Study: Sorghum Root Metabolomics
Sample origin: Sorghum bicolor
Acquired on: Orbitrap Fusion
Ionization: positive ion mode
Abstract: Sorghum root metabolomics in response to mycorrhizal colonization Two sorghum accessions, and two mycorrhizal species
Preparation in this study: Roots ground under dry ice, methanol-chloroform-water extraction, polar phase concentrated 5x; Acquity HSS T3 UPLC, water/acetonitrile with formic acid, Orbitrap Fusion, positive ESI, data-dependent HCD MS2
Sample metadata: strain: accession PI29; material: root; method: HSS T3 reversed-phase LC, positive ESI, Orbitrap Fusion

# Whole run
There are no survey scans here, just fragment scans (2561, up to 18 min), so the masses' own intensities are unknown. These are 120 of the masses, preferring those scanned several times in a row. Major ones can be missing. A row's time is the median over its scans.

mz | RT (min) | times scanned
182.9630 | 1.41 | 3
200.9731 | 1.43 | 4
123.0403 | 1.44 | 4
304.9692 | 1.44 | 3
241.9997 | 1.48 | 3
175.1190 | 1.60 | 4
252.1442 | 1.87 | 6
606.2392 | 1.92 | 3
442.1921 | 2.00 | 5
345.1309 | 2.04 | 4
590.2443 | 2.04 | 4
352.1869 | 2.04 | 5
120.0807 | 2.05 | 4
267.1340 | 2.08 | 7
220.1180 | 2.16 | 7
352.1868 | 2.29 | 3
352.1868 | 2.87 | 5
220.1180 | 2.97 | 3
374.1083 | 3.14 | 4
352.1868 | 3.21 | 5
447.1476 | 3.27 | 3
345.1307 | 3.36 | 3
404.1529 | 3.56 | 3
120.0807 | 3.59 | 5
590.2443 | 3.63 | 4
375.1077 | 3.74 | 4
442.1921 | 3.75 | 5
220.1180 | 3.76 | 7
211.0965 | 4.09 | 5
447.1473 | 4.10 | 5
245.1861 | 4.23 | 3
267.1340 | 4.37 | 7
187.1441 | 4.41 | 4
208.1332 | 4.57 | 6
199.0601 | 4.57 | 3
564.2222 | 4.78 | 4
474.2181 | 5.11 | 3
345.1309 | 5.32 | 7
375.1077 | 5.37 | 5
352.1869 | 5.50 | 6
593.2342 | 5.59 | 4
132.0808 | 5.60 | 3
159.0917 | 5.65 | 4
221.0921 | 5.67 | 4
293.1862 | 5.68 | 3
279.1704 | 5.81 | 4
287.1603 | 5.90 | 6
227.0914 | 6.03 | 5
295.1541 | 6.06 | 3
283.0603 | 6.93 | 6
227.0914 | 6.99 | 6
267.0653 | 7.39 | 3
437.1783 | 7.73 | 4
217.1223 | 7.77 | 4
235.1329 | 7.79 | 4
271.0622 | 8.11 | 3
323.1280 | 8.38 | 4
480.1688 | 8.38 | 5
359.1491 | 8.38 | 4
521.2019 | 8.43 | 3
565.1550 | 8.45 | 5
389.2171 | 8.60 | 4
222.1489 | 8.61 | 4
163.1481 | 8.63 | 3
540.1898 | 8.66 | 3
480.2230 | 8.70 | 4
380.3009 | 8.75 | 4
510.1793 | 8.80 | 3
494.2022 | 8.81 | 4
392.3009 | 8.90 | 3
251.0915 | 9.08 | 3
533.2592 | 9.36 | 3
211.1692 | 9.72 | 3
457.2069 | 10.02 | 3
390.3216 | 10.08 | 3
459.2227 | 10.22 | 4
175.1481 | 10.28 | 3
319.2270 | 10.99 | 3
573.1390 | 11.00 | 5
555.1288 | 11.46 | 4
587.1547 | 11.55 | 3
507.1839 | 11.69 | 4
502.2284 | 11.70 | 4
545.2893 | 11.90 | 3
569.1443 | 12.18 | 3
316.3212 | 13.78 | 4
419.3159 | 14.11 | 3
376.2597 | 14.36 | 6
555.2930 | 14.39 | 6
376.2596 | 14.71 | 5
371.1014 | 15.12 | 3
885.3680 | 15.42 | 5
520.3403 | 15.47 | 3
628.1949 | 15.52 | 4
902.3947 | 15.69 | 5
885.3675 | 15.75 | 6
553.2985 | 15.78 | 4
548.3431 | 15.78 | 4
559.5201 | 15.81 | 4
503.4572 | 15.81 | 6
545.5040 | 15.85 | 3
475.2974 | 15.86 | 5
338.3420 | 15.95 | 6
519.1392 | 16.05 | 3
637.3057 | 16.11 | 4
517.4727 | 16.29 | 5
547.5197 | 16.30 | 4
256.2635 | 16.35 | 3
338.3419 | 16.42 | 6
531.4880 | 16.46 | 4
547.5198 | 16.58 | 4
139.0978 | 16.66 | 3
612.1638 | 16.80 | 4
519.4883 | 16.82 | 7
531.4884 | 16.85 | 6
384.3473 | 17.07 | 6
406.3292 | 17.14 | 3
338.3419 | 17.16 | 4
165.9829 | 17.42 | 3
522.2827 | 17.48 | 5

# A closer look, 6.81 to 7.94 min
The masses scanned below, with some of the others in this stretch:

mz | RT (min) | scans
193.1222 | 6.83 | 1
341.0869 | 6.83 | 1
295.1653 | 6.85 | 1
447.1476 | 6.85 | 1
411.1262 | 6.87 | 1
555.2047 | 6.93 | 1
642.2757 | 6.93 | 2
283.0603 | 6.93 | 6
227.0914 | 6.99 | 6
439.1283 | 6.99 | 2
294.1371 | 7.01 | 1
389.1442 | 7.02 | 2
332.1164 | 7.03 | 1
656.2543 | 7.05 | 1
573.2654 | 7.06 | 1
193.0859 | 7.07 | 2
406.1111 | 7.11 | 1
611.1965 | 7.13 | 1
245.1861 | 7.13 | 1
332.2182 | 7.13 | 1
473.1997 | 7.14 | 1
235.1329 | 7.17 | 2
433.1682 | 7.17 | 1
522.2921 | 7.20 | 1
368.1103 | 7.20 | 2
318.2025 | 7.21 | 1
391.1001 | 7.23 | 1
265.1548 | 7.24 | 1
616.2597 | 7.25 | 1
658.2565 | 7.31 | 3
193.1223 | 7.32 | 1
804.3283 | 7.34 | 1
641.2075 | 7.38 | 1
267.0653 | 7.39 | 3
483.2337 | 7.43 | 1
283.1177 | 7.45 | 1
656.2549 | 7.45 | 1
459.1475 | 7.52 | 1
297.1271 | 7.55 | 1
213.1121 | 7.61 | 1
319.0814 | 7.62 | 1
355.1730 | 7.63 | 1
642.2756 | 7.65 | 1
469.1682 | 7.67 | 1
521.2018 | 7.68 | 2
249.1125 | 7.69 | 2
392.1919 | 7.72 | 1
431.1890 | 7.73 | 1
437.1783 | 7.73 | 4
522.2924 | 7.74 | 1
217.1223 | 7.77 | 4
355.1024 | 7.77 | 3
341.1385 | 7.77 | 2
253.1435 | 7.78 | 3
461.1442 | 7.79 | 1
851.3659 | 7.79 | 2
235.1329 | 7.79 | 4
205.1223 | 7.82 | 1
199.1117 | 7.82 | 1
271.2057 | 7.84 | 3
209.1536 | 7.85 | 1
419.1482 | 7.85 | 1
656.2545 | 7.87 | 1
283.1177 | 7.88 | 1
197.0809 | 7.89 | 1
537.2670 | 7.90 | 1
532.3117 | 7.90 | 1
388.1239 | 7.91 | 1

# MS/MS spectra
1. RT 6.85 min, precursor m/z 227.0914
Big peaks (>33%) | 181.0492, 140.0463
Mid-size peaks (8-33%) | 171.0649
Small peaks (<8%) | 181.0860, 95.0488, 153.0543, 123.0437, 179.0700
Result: Tentatively COc1cc(C(=O)CCO)cc(OC)c1O or a related isomer (C11H14O5, [M+H]+). Confidence 0.52. Class: Organooxygen compounds.
Possible structures for C11H14O5 [M+H]+ (probability): COc1cc(C(=O)CCO)cc(OC)c1O (0.38) | 3-hydroxy-1-(3-hydroxy-4,5-dimethoxyphenyl)propan-1-one, COc1cc(C(=O)CCO)cc(O)c1OC (0.04) | none of these (0.58)
Fragment ions: 140.0463 = C7H8O3+• | 171.0649 = C8H11O4+ (loss of C3H4O) | 181.0492 = C9H9O4+ (loss of C2H6O) | 181.0860 = C10H13O3+ (loss of CH2O2)

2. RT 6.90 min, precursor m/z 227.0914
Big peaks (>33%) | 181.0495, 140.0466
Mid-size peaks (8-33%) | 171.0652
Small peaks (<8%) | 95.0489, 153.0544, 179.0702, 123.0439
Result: Tentatively COc1cc(C(=O)CCO)cc(OC)c1O or a related isomer (C11H14O5, [M+H]+). Confidence 0.52. Class: Organooxygen compounds.
Possible structures for C11H14O5 [M+H]+ (probability): COc1cc(C(=O)CCO)cc(OC)c1O (0.38) | 3-hydroxy-1-(3-hydroxy-4,5-dimethoxyphenyl)propan-1-one, COc1cc(C(=O)CCO)cc(O)c1OC (0.04) | none of these (0.58)
Fragment ions: 140.0466 = C7H8O3+• | 171.0652 = C8H11O4+ (loss of C3H4O) | 181.0495 = C9H9O4+ (loss of C2H6O)

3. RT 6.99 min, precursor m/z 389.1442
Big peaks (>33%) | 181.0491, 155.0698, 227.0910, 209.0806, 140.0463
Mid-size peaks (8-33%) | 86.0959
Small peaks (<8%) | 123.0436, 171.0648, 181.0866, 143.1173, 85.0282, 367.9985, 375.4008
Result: Tentatively COc1cc(C(=O)CCOC2OC(CO)C(O)C(O)C2O)cc(OC)c1O or a related isomer (C17H24O10, [M+H]+). Confidence 0.51.
Possible structures for C17H24O10 [M+H]+ (probability): COc1cc(C(=O)CCOC2OC(CO)C(O)C(O)C2O)cc(OC)c1O (0.22) | none of these (0.78)
Fragment ions: 123.0436 = C7H7O2+ | 140.0463 = C7H8O3+• | 155.0698 = C8H11O3+ | 171.0648 = C8H11O4+ | 181.0491 = C9H9O4+ | 209.0806 = C11H13O4+ | 227.0910 = C11H15O5+

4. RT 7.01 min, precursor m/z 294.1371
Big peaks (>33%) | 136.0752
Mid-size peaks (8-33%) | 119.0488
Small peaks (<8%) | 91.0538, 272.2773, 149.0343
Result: Ranked ion formulas (unconfirmed): C15H21ClN3O+ 0.49; C12H24NO5S+ 0.20. Fragments with one fitting formula: 136.0752 C8H10NO+, 91.0538 C7H7+.

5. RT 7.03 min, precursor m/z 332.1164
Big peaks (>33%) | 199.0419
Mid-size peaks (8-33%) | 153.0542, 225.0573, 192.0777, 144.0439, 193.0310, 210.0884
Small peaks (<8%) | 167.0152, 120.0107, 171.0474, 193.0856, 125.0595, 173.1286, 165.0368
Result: Ranked ion formulas (unconfirmed): C14H22NO6S+ 0.54. The first would be C14H21NO6S as [M+H]+. Assuming C14H22NO6S+: fragments: 225.0573 C11H13O3S+, 199.0419 C9H11O3S+, 193.0856 C11H13O3+, 171.0474 C8H11O2S+, 167.0152 C8H7O2S+, 153.0542 C8H9O3+, 144.0439 C9H6NO+, 125.0595 C7H9O2+, 120.0107 C3H6NO2S+.

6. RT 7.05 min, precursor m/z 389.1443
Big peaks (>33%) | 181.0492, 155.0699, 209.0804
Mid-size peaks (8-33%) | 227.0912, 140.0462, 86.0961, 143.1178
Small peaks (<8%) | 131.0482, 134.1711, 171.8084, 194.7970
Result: Mass differences fit C6H10O5 to 227.0912, C6H12O6 to 209.0804. Fragments with one fitting formula: 155.0699 C8H11O3+, 143.1178 C7H15N2O+, 131.0482 C9H7O+, 86.0961 C5H12N+.

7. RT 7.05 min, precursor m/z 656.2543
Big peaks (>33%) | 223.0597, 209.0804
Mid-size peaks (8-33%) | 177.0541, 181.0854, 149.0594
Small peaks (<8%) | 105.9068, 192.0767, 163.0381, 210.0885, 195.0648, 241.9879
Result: Best ion formula, uncertain: C30H42NO15+. Confidence 0.57.
Fragment ions: 149.0594 = C9H9O2+ | 163.0381 = C9H7O3+ | 177.0541 = C10H9O3+ | 181.0854 = C10H13O3+ | 195.0648 = C10H11O4+ | 209.0804 = C11H13O4+ | 223.0597 = C11H11O5+

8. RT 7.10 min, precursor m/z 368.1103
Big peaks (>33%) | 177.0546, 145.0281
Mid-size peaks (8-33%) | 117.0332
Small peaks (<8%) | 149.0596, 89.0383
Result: Ranked ion formulas (unconfirmed): C18H19NNaO6+ 0.40; C15H23KNO7+ 0.11.

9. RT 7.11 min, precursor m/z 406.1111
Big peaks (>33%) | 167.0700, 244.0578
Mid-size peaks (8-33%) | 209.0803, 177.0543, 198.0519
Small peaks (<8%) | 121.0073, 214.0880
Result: Ranked ion formulas (unconfirmed): C12H25NO12P+ 0.11. Mass differences fit C6H10O5 to 244.0578. Fragments with one fitting formula: 167.0700 C9H11O3+.

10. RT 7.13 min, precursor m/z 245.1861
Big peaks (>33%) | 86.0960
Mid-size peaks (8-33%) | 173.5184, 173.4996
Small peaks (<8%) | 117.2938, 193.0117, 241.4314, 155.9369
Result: C12H25N2O3+; most likely C12H24N2O3 as [M+H]+. No structure assigned. Confidence 0.80. Class: Carboxylic acids and derivatives.
Fragment ions: 86.0960 = C5H12N+

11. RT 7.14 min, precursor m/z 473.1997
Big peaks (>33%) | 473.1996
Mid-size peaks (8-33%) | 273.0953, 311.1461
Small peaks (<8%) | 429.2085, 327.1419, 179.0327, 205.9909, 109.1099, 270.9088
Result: C20H34NaO11+; most likely C20H34O11 as [M+Na]+. No structure assigned. Confidence 0.70.
Fragment ions: 179.0327 = C9H7O4+ | 273.0953 = C12H17O7+ | 311.1461 = C14H24NaO6+ | 327.1419 = C16H23O7+ | 429.2085 = C19H34NaO9+ (loss of CO2) | 473.1996 = C20H34NaO11+ (precursor)

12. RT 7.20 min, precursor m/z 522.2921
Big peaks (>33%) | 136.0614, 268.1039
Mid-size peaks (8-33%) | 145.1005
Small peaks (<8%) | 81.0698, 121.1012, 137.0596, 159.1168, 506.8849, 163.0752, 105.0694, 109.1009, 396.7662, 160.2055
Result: Ranked ion formulas (unconfirmed): C25H40N5O7+ 0.18. Fragments with one fitting formula: 159.1168 C12H15+, 145.1005 C11H13+, 137.0596 C8H9O2+, 136.0614 C5H6N5+, 121.1012 C9H13+, 81.0698 C6H9+.

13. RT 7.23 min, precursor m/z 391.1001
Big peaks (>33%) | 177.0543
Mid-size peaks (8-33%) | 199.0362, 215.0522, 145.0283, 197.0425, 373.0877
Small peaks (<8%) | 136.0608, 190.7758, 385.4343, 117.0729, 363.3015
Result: Tentatively 3-O-Feruloylquinic acid, COc1cc(C=CC(=O)OC2CC(O)(C(=O)O)CC(O)C2O)ccc1O (C17H20O9, [M+Na]+). Confidence 0.70. Class: Organooxygen compounds.
Possible structures for C17H20O9 [M+Na]+ (probability): 3-O-Feruloylquinic acid, COc1cc(C=CC(=O)OC2CC(O)(C(=O)O)CC(O)C2O)ccc1O (0.70) | 4-Feruloylquinic acid, COc1cc(C=CC(=O)OC2C(O)CC(O)(C(=O)O)CC2O)ccc1O (0.09) | none of these (0.21)
Fragment ions: 145.0283 = C9H5O2+ | 177.0543 = C10H9O3+ | 199.0362 = C10H8NaO3+ | 215.0522 = C7H12NaO6+ | 373.0877 = C17H18NaO8+ (loss of H2O)

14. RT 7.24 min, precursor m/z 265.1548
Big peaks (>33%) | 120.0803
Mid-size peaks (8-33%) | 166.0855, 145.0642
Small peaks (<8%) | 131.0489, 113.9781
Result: C14H21N2O3+; most likely C14H20N2O3 as [M+H]+. No structure assigned. Confidence 0.89. Class: Carboxylic acids and derivatives.
Possible structures for C14H20N2O3 [M+H]+ (probability): Valylphenylalanine, CC(C)C(N)C(=O)NC(Cc1ccccc1)C(=O)O (0.14) | 2-(butan-2-ylcarbamoylamino)-3-phenylpropanoic acid, CCC(C)NC(=O)NC(Cc1ccccc1)C(=O)O (0.03) | Phenamide, CC(C)(N)CC(=O)NC(Cc1ccccc1)C(=O)O (0.03) | none of these (0.80)
Fragment ions: 120.0803 = C8H10N+ | 131.0489 = C9H7O+ | 145.0642 = C10H9O+ | 166.0855 = C9H12NO2+ (loss of C5H9NO)

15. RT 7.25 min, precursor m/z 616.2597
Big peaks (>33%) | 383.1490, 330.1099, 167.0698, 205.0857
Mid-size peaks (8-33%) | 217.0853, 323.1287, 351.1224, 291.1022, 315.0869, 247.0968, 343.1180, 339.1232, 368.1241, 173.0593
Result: Ion formula C28H42NO14+; adduct and structure open.

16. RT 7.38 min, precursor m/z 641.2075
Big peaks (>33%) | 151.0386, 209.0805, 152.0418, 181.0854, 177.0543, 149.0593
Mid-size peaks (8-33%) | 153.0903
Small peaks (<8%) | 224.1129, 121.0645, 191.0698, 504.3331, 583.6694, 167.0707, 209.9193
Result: C29H37O16+; most likely C29H36O16 as [M+H]+. No structure assigned. Confidence 0.83.
Fragment ions: 121.0645 = C8H9O+ | 149.0593 = C9H9O2+ | 151.0386 = C8H7O3+ | 153.0903 = C9H13O2+ | 167.0707 = C9H11O3+ | 177.0543 = C10H9O3+ | 181.0854 = C10H13O3+ | 191.0698 = C11H11O3+ | 209.0805 = C11H13O4+

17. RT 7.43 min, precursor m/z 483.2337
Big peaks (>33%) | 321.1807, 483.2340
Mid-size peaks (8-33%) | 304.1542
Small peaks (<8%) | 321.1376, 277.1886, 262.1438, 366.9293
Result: Best ion formula, uncertain: C23H35N2O9+. Confidence 0.81.
Fragment ions: 304.1542 = C17H22NO4+ | 321.1807 = C17H25N2O4+ | 483.2340 = C23H35N2O9+ (precursor)

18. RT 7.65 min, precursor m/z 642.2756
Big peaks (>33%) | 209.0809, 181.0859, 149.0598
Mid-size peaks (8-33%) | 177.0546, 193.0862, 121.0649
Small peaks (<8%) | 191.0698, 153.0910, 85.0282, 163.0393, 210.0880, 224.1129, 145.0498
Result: C30H44NO14+; most likely C30H40O14 as [M+NH4]+. No structure assigned. Confidence 0.89.
Fragment ions: 85.0282 = C4H5O2+ | 121.0649 = C8H9O+ | 149.0598 = C9H9O2+ | 153.0910 = C9H13O2+ | 163.0393 = C9H7O3+ | 177.0546 = C10H9O3+ | 181.0859 = C10H13O3+ | 191.0698 = C11H11O3+ | 193.0862 = C11H13O3+ | 209.0809 = C11H13O4+

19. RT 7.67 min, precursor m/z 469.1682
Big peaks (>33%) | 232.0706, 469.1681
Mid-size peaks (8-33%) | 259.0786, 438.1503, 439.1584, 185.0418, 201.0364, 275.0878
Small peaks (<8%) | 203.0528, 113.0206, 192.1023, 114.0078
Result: Tentatively COc1cc(C=CCO)cc(OC)c1OC(CO)COC1OC(CO)C(O)C(O)C1O or a related isomer (C20H30O11, [M+Na]+). Confidence 0.65. Class: Organooxygen compounds.
Fragment ions: 113.0206 = C3H6NaO3+ | 185.0418 = C6H10NaO5+ | 201.0364 = C6H10NaO6+ | 203.0528 = C6H12NaO6+ | 232.0706 = C11H13NaO4+• | 259.0786 = C9H16NaO7+ | 275.0878 = C13H16NaO5+ | 469.1681 = C20H30NaO11+ (precursor)

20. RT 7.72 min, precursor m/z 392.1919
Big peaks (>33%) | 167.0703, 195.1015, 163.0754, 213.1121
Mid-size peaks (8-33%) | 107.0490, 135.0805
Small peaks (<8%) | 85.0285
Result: Tentatively Dihydrosyringin, COc1cc(CCCO)cc(OC)c1OC1OC(CO)C(O)C(O)C1O or a related isomer (C17H26O9, [M+NH4]+). Confidence 0.59. Class: Organooxygen compounds.
Fragment ions: 85.0285 = C4H5O2+ | 107.0490 = C7H7O+ | 135.0805 = C9H11O+ | 163.0754 = C10H11O2+ | 167.0703 = C9H11O3+ | 195.1015 = C11H15O3+ | 213.1121 = C11H17O4+

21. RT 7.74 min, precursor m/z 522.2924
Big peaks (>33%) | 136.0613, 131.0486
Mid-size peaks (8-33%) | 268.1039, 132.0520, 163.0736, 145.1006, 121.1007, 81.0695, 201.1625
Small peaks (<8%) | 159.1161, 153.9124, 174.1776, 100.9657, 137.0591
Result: Fragments with one fitting formula: 159.1161 C12H15+, 145.1006 C11H13+, 137.0591 C8H9O2+, 136.0613 C5H6N5+, 121.1007 C9H13+, 81.0695 C6H9+.

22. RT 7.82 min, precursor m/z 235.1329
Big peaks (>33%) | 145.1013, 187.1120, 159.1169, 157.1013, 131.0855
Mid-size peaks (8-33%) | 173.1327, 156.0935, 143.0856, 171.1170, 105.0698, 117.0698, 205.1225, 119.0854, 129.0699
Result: C14H19O3+; most likely C14H18O3 as [M+H]+. No structure assigned. Confidence 0.76.
Possible structures for C14H18O3 [M+H]+ (probability): Pterosin G, Cc1cc2c(c(C)c1CCO)C(=O)C(CO)C2 (0.11) | CC1=CC2CC(C)(C)C(O)C2C2=C1COC2=O (0.04) | none of these (0.85)
Fragment ions: 105.0698 = C8H9+ | 117.0698 = C9H9+ | 119.0854 = C9H11+ | 129.0699 = C10H9+ | 131.0855 = C10H11+ | 143.0856 = C11H11+ (loss of C3H8O3) | 145.1013 = C11H13+ (loss of C3H6O3) | 156.0935 = C12H12+• | 157.1013 = C12H13+ (loss of C2H6O3) | 159.1169 = C12H15+ (loss of C2H4O3) | 171.1170 = C13H15+ (loss of CH2O2 + H2O) | 173.1327 = C13H17+ (loss of CH2O3) | 187.1120 = C13H15O+ (loss of CH4O2) | 205.1225 = C13H17O2+ (loss of CH2O)

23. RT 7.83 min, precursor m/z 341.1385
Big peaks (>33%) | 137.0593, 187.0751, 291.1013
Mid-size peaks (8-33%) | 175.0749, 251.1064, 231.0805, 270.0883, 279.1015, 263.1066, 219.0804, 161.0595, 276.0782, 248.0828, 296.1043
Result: Ion formula C20H21O5+; adduct and structure open. Confidence 1.00.
Fragment ions: 137.0593 = C8H9O2+ | 161.0595 = C10H9O2+ | 175.0749 = C11H11O2+ | 187.0751 = C12H11O2+ | 219.0804 = C16H11O+ | 231.0805 = C17H11O+ | 248.0828 = C17H12O2+• | 251.1064 = C17H15O2+ (loss of C3H6O3) | 263.1066 = C18H15O2+ (loss of C2H6O3) | 270.0883 = C16H14O4+• | 276.0782 = C18H12O3+• | 279.1015 = C18H15O3+ (loss of C2H6O2) | 291.1013 = C19H15O3+ | 296.1043 = C18H16O4+•

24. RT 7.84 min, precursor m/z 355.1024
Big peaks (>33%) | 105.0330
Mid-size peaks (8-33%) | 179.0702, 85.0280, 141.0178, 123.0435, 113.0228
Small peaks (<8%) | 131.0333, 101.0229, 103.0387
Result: Likely O=C(OCC(O)COC1OC(C(=O)O)C(O)C(O)C1O)c1ccccc1 or a close isomer (C16H20O10, [M+H-H2O]+). Confidence 0.78. Class: Organooxygen compounds.
Possible structures for C16H20O10 [M+H-H2O]+ (probability): O=C(OCC(O)COC1OC(C(=O)O)C(O)C(O)C1O)c1ccccc1 (0.36) | O=C(OCC(CO)OC1OC(C(=O)O)C(O)C(O)C1O)c1ccccc1 (in silico) (0.04) | none of these (0.60)
Fragment ions: 85.0280 = C4H5O2+ | 101.0229 = C4H5O3+ | 105.0330 = C7H5O+ | 113.0228 = C5H5O3+ | 123.0435 = C7H7O2+ | 131.0333 = C5H7O4+ | 141.0178 = C6H5O4+ | 179.0702 = C10H11O3+

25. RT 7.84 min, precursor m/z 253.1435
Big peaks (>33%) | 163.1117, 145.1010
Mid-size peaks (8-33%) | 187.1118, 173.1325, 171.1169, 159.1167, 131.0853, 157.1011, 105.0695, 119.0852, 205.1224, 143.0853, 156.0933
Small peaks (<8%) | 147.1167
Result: C14H21O4+; most likely C14H20O4 as [M+H]+. No structure assigned. Confidence 0.90.
Fragment ions: 105.0695 = C8H9+ | 119.0852 = C9H11+ | 131.0853 = C10H11+ | 143.0853 = C11H11+ | 145.1010 = C11H13+ | 147.1167 = C11H15+ | 157.1011 = C12H13+ | 159.1167 = C12H15+ (loss of C2H6O4) | 163.1117 = C11H15O+ (loss of C3H6O3) | 171.1169 = C13H15+ | 173.1325 = C13H17+ (loss of CH4O4) | 187.1118 = C13H15O+ | 205.1224 = C13H17O2+ (loss of CH4O2)

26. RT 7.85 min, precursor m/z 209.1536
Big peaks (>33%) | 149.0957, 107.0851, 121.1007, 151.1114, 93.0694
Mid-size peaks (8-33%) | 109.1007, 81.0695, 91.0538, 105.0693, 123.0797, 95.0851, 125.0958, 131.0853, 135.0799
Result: Ion formula C13H21O2+; adduct and structure open. Confidence 1.00.
Fragment ions: 81.0695 = C6H9+ | 91.0538 = C7H7+ | 93.0694 = C7H9+ | 95.0851 = C7H11+ | 105.0693 = C8H9+ | 107.0851 = C8H11+ | 109.1007 = C8H13+ | 121.1007 = C9H13+ (loss of C4H8O2) | 123.0797 = C8H11O+ (loss of C5H10O) | 125.0958 = C8H13O+ (loss of C5H8O) | 131.0853 = C10H11+ | 135.0799 = C9H11O+ (loss of C4H10O) | 149.0957 = C10H13O+ (loss of C3H8O) | 151.1114 = C10H15O+ (loss of C3H6O)

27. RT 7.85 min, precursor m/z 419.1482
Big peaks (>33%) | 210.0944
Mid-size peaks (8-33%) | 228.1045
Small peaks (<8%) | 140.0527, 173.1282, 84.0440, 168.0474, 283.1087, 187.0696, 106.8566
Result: Ranked ion formulas (unconfirmed): C17H27N2O8S+ 0.31. Fragments with one fitting formula: 173.1282 C8H17N2O2+, 84.0440 C4H6NO+.

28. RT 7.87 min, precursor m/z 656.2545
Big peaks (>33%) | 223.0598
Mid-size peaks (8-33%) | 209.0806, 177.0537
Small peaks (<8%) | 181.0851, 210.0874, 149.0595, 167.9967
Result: Best ion formula, uncertain: C30H42NO15+. Confidence 0.57.
Fragment ions: 149.0595 = C9H9O2+ | 177.0537 = C10H9O3+ | 181.0851 = C10H13O3+ | 209.0806 = C11H13O4+ | 223.0598 = C11H11O5+

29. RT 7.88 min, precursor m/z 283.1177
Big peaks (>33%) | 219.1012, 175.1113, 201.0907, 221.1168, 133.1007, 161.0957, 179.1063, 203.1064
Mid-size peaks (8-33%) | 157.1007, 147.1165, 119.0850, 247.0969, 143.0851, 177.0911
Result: Ion formula C14H19O6+; adduct and structure open. Confidence 1.00.
Fragment ions: 119.0850 = C9H11+ | 133.1007 = C10H13+ | 143.0851 = C11H11+ | 147.1165 = C11H15+ | 157.1007 = C12H13+ | 161.0957 = C11H13O+ | 175.1113 = C12H15O+ | 177.0911 = C11H13O2+ | 179.1063 = C11H15O2+ | 201.0907 = C13H13O2+ | 203.1064 = C13H15O2+ (loss of CH4O4) | 219.1012 = C13H15O3+ (loss of CH2O2 + H2O) | 221.1168 = C13H17O3+ (loss of CH2O3)

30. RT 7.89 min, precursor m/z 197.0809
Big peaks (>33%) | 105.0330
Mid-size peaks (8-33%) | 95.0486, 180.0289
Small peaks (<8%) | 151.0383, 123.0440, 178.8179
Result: Tentatively 2,3-dihydroxypropyl benzoate, O=C(OCC(O)CO)c1ccccc1 (C10H12O4, [M+H]+). Confidence 0.51. Class: Benzene and substituted derivatives.
Possible structures for C10H12O4 [M+H]+ (probability): 2,3-dihydroxypropyl benzoate, O=C(OCC(O)CO)c1ccccc1 (0.51) | none of these (0.49)
Fragment ions: 95.0486 = C6H7O+ | 105.0330 = C7H5O+ (loss of C3H8O3) | 123.0440 = C7H7O2+ (loss of C3H6O2) | 151.0383 = C8H7O3+ (loss of C2H6O)

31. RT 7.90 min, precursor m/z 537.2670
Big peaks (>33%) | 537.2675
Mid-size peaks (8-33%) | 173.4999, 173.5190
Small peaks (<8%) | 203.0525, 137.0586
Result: Ion formula C26H42NaO10+; adduct and structure open. Another ion of the same compound would help confirm this.

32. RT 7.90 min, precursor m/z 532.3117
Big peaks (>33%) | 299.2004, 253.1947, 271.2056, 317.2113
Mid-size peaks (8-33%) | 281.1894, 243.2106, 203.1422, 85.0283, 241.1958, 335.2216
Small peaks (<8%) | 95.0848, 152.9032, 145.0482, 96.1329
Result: C26H46NO10+; most likely C26H42O10 as [M+NH4]+. No structure assigned. Confidence 0.99. Class: Prenol lipids.
Fragment ions: 85.0283 = C4H5O2+ | 95.0848 = C7H11+ | 145.0482 = C6H9O4+ | 203.1422 = C14H19O+ | 243.2106 = C18H27+ | 253.1947 = C19H25+ | 271.2056 = C19H27O+ | 281.1894 = C20H25O+

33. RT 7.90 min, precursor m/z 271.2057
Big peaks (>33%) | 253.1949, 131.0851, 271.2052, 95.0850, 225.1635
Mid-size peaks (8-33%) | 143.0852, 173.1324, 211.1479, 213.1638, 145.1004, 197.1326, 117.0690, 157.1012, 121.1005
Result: Ion formula C19H27O+; adduct and structure open. Confidence 1.00.
Fragment ions: 95.0850 = C7H11+ | 117.0690 = C9H9+ | 121.1005 = C9H13+ | 131.0851 = C10H11+ | 143.0852 = C11H11+ | 145.1004 = C11H13+ | 157.1012 = C12H13+ | 173.1324 = C13H17+ (loss of C6H10O) | 197.1326 = C15H17+ (loss of C4H10O) | 211.1479 = C16H19+ (loss of C3H8O) | 213.1638 = C16H21+ (loss of C3H6O) | 225.1635 = C17H21+ (loss of C2H6O) | 253.1949 = C19H25+ (loss of H2O) | 271.2052 = C19H27O+ (precursor)

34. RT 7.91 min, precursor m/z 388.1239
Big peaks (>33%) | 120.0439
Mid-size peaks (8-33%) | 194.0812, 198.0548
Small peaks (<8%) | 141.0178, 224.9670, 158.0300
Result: C16H22NO10+; most likely C16H21NO10 as [M+H]+. No structure assigned. Confidence 0.82.
Fragment ions: 120.0439 = C7H6NO+ | 141.0178 = C6H5O4+ | 194.0812 = C10H12NO3+ | 198.0548 = C12H8NO2+

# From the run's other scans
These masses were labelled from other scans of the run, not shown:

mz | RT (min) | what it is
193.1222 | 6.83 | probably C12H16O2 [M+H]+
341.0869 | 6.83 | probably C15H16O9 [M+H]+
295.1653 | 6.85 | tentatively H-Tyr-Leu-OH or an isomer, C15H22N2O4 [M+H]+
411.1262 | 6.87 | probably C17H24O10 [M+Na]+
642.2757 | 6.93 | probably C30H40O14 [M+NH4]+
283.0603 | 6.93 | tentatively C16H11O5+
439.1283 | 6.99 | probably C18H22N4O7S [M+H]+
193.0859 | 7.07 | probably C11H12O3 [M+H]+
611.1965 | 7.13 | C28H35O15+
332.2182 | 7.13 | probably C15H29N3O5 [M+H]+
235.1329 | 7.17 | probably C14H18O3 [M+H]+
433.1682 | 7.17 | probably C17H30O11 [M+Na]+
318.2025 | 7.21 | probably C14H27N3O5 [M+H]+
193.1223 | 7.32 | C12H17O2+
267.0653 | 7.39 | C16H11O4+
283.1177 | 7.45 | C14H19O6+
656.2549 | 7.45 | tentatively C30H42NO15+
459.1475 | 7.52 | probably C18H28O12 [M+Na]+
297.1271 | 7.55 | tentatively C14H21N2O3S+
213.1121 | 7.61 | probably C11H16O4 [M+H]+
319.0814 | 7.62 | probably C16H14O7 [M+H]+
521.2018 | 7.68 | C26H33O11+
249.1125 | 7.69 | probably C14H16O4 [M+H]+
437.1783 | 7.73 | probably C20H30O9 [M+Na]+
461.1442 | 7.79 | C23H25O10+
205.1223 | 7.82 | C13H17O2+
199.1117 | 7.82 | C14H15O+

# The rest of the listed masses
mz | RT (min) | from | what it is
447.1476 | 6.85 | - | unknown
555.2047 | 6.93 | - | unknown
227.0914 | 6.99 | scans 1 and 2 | tentatively COc1cc(C(=O)CCO)cc(OC)c1O or an isomer, C11H14O5 [M+H]+
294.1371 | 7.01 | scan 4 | unknown
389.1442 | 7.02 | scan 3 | tentatively COc1cc(C(=O)CCOC2OC(CO)C(O)C(O)C2O)cc(OC)c1O or an isomer, C17H24O10 [M+H]+
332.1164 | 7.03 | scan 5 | unknown
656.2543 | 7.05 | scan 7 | tentatively C30H42NO15+
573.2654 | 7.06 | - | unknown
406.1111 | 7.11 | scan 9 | unknown
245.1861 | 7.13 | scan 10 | probably C12H24N2O3 [M+H]+
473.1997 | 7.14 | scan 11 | probably C20H34O11 [M+Na]+
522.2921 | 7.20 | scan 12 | unknown
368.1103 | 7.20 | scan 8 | unknown
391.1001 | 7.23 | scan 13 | tentatively 3-O-Feruloylquinic acid, C17H20O9 [M+Na]+
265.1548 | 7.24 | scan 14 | probably C14H20N2O3 [M+H]+
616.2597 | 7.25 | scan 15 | probably C28H42NO14+
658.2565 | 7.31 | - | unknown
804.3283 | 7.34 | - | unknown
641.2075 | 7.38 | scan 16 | probably C29H36O16 [M+H]+
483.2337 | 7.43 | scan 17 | tentatively C23H35N2O9+
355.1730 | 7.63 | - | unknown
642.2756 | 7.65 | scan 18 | probably C30H40O14 [M+NH4]+
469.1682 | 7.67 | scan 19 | tentatively COc1cc(C=CCO)cc(OC)c1OC(CO)COC1OC(CO)C(O)C(O)C1O or an isomer, C20H30O11 [M+Na]+
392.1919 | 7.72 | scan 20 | tentatively Dihydrosyringin or an isomer, C17H26O9 [M+NH4]+
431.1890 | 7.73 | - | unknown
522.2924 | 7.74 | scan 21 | unknown
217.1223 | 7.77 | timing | probably [M+H-2H2O]+ of the molecule that gives 253.1435 (C14H20O4)
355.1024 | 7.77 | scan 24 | likely O=C(OCC(O)COC1OC(C(=O)O)C(O)C(O)C1O)c1ccccc1 or an isomer, C16H20O10 [M+H-H2O]+
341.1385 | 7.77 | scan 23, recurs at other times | C20H21O5+ (perhaps background, or a peak's tail)
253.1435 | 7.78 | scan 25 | probably C14H20O4 [M+H]+
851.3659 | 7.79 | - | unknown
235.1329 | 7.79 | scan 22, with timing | probably [M+H-H2O]+ of the molecule that gives 253.1435 (C14H20O4)
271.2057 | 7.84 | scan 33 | C19H27O+
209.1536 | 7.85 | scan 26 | C13H21O2+
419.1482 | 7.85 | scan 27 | unknown
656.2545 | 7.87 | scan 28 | tentatively C30H42NO15+
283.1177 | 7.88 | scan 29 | C14H19O6+
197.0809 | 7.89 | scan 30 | tentatively 2,3-dihydroxypropyl benzoate, C10H12O4 [M+H]+
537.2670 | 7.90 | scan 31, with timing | probably [M+Na]+ of the molecule that gives 532.3117 (C26H42O10)
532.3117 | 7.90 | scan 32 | probably C26H42O10 [M+NH4]+
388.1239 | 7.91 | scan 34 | probably C16H21NO10 [M+H]+

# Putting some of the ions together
- At 7.78 min, 3 masses probably come from one molecule, C14H20O4: 253.1435 [M+H]+, 235.1329 [M+H-H2O]+ and 217.1223 [M+H-2H2O]+.
- At 7.90 min, 2 masses probably come from one molecule, C26H42O10: 532.3117 [M+NH4]+ and 537.2670 [M+Na]+.